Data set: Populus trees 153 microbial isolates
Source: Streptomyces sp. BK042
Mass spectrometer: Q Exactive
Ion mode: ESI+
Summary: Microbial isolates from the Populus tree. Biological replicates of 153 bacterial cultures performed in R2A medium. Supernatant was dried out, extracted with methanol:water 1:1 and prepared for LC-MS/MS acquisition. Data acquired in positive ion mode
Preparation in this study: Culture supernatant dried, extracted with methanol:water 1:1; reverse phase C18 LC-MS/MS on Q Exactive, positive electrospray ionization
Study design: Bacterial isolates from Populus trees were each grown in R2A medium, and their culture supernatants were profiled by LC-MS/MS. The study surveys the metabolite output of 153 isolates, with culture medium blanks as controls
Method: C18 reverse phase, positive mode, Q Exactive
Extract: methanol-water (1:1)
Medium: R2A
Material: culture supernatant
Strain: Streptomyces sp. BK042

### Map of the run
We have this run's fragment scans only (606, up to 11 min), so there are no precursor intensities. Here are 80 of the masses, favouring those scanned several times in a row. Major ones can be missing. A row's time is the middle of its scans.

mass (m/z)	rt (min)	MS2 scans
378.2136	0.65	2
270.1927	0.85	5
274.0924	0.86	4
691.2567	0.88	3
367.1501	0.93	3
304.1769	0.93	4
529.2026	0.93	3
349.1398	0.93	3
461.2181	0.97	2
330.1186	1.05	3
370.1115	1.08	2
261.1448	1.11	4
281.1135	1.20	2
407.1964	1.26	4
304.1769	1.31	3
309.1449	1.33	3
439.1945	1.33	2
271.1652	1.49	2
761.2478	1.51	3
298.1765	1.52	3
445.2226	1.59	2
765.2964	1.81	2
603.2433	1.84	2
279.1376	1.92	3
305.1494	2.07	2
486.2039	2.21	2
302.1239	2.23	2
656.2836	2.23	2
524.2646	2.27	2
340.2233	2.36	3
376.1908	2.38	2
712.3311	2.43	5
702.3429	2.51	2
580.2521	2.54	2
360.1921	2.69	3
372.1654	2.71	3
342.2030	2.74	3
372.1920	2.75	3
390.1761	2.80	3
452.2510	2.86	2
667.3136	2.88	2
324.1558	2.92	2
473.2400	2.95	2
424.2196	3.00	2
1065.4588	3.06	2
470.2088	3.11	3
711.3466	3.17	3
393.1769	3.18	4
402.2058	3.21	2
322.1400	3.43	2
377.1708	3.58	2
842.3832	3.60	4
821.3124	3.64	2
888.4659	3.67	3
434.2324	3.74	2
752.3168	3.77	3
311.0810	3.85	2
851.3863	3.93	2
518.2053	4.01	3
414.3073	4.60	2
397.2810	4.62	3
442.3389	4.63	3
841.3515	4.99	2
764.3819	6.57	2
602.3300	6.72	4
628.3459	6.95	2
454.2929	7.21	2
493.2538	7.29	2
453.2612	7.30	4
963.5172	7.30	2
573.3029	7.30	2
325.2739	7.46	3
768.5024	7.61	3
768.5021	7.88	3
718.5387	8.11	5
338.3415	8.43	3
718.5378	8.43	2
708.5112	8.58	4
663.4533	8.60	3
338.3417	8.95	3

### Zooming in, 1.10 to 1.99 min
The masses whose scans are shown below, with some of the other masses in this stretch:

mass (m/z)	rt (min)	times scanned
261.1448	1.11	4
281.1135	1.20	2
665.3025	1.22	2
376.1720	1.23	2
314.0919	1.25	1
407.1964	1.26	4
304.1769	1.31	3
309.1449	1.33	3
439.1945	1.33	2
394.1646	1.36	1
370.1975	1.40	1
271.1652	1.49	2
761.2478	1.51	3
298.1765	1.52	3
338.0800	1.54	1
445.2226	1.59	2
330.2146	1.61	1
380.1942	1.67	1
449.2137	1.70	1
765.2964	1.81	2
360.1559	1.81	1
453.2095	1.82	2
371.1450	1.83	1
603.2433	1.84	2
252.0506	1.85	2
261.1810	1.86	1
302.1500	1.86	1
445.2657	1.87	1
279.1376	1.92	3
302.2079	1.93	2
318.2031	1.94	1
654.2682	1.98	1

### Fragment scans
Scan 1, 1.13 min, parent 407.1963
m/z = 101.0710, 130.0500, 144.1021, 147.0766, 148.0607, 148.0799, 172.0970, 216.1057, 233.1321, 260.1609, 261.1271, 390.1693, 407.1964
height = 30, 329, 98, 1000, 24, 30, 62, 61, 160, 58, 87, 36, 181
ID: Ion C16H31N4O6S+, likely [M+H]+ of C16H30N4O6S; structure open.

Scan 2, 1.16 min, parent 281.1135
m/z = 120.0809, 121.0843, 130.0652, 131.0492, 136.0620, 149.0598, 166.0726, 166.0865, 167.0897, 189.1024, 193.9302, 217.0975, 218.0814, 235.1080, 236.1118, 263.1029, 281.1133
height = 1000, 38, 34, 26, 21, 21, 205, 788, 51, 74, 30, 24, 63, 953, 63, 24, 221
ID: C13H16N2O5, [M+H]+: Asp-Phe or an isomer (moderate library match). NC(CC(=O)O)C(=O)NC(Cc1ccccc1)C(=O)O. Compound class: Carboxylic acids and derivatives.

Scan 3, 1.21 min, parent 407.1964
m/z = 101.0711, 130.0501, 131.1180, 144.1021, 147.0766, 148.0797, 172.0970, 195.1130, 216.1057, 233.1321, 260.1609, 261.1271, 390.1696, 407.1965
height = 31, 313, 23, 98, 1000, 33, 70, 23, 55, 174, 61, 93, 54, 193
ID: Ion C16H31N4O6S+, likely [M+H]+ of C16H30N4O6S; structure open.

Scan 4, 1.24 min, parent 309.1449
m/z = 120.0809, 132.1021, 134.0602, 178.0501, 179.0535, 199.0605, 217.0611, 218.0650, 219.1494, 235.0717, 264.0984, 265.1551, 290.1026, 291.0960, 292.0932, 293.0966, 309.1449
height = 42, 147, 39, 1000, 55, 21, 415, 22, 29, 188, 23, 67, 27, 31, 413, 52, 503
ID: Ion C15H21N2O5+, likely [M+H]+ of C15H20N2O5; structure open.

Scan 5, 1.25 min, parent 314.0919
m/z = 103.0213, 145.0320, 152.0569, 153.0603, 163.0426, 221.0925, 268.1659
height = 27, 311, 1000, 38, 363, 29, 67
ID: Likely CSCC1OC(n2cnc3c(=O)[nH]c(N)nc32)C(O)C1O (C11H15N5O4S, [M+H]+). Class: 5'-deoxyribonucleosides.
Chance of each structure for C11H15N5O4S [M+H]+: CSCC1OC(n2cnc3c(=O)[nH]c(N)nc32)C(O)C1O: 0.73; none of these: 0.27

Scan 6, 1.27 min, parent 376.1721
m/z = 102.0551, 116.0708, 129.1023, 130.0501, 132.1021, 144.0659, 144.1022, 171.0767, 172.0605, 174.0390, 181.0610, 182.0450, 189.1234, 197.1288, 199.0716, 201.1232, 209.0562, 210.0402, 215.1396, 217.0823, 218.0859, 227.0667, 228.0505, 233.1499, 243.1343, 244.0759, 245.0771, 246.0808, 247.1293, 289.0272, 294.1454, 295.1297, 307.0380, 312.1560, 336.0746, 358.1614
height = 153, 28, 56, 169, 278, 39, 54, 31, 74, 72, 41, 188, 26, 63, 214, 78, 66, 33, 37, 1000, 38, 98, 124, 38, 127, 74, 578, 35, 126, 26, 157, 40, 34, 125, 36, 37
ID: Ion C15H26N3O8+, likely [M+H]+ of C15H25N3O8; structure open.

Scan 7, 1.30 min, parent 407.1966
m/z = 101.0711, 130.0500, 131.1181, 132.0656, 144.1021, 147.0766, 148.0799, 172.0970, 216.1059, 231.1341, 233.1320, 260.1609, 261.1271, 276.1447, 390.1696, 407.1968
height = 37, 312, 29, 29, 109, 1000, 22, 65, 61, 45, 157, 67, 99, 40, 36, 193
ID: Ion C16H31N4O6S+, likely [M+H]+ of C16H30N4O6S; structure open.

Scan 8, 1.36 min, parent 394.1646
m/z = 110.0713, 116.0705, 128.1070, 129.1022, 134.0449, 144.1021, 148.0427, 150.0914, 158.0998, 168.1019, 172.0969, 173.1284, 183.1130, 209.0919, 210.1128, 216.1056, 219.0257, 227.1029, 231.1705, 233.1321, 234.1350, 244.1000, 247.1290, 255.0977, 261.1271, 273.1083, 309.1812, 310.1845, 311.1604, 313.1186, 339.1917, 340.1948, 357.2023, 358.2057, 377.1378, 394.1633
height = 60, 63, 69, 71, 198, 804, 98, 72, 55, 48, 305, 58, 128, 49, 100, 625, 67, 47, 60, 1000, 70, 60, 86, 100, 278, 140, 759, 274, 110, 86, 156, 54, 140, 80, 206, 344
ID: Ion C15H28N3O7S+, likely [M+H]+ of C15H27N3O7S; structure open.

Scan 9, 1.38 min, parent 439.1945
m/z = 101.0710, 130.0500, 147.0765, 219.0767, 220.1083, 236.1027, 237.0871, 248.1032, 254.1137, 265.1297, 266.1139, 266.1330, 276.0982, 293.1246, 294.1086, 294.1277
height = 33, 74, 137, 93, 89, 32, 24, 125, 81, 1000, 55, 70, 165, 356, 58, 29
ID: Low-mass fragments fit 147.0765 C5H11N2O3+, 130.0500 C5H8NO3+.

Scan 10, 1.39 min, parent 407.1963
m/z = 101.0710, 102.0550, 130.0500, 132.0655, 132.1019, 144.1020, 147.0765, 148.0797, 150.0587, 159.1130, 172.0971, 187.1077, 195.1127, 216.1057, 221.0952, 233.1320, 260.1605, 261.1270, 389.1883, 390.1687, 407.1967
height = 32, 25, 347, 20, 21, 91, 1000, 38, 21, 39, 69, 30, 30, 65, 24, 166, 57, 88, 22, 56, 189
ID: Ion C16H31N4O6S+, likely [M+H]+ of C16H30N4O6S; structure open.

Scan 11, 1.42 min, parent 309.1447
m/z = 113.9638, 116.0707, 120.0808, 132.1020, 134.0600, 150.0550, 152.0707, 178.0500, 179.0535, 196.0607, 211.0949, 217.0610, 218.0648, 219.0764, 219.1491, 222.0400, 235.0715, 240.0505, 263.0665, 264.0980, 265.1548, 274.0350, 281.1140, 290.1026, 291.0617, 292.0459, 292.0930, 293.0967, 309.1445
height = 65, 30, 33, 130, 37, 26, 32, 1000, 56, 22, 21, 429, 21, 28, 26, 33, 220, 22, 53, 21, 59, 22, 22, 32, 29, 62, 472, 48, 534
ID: Ion C15H21N2O5+, likely [M+H]+ of C15H20N2O5; structure open. Class: Carboxylic acids and derivatives.

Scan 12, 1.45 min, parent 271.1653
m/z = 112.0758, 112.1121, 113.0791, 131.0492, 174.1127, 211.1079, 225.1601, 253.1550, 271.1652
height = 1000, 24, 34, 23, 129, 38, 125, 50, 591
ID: Ion C13H23N2O4+, likely [M+H]+ of C13H22N2O4; structure open.

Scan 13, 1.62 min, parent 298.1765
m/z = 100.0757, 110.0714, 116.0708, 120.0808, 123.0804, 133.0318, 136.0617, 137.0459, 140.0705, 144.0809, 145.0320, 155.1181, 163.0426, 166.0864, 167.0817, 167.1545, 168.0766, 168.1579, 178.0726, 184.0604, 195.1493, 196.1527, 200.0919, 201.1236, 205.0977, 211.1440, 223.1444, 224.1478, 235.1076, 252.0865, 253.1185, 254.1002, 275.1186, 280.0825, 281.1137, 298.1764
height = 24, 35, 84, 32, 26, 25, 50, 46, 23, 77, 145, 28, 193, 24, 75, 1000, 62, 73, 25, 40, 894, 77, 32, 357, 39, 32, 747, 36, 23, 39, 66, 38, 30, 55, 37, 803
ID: Ion formula probably C14H24N3O4+.

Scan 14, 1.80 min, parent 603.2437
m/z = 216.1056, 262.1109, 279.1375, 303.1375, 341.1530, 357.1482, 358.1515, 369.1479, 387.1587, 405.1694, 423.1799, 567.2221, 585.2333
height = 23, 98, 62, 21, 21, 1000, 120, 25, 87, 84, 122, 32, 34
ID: C25H32FN10O7+ fits the precursor's mass; [M+H]+ of C25H31FN10O7. Structure not assigned.

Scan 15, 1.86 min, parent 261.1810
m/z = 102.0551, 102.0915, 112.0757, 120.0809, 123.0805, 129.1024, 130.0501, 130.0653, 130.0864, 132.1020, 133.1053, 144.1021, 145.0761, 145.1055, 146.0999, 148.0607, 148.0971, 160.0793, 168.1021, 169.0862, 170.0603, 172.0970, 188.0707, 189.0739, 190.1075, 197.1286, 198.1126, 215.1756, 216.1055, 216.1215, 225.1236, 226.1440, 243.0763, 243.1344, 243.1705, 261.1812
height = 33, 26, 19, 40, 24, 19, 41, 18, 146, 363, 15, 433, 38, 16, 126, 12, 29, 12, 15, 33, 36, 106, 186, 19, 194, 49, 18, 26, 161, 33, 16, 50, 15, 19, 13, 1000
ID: Ion C12H25N2O4+, likely [M+H]+ of C12H24N2O4; structure open.

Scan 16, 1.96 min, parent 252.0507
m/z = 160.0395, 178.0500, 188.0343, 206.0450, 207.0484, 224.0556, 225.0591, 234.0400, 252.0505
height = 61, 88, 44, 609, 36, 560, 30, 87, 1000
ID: Ion C11H10NO6+, likely [M+H]+ of C11H9NO6; structure open.
Chance of each structure for C11H9NO6 [M+H]+: O=C(O)c1cc(C(=O)O)c2c(n1)C(O)C(O)C=C2 (in silico): 0.13; none of these: 0.87

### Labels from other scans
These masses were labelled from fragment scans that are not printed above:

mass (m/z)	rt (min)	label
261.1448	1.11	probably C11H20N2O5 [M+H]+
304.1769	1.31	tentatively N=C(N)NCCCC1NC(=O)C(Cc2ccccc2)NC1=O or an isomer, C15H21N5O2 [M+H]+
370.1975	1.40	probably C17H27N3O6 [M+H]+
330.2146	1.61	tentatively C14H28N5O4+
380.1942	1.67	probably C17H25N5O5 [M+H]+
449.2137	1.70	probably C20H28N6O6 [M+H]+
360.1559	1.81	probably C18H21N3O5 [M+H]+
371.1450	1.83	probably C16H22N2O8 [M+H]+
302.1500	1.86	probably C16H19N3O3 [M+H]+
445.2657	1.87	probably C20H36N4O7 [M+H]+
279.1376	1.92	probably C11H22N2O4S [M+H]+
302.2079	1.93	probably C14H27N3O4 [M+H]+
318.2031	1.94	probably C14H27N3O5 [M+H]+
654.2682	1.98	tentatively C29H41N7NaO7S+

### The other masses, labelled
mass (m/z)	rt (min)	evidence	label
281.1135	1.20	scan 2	tentatively Asp-Phe or an isomer, C13H16N2O5 [M+H]+
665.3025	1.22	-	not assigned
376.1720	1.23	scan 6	probably C15H25N3O8 [M+H]+
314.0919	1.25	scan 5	likely CSCC1OC(n2cnc3c(=O)[nH]c(N)nc32)C(O)C1O, C11H15N5O4S [M+H]+
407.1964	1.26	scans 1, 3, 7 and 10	probably C16H30N4O6S [M+H]+
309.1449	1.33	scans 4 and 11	probably C15H20N2O5 [M+H]+
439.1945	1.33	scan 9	not assigned
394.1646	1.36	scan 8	probably C15H27N3O7S [M+H]+
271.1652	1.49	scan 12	probably C13H22N2O4 [M+H]+
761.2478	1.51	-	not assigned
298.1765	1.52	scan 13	tentatively C14H24N3O4+
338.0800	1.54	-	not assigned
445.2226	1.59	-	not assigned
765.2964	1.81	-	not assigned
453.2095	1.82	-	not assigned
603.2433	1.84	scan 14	probably C25H31FN10O7 [M+H]+
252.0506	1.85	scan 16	probably C11H9NO6 [M+H]+
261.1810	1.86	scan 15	probably C12H24N2O4 [M+H]+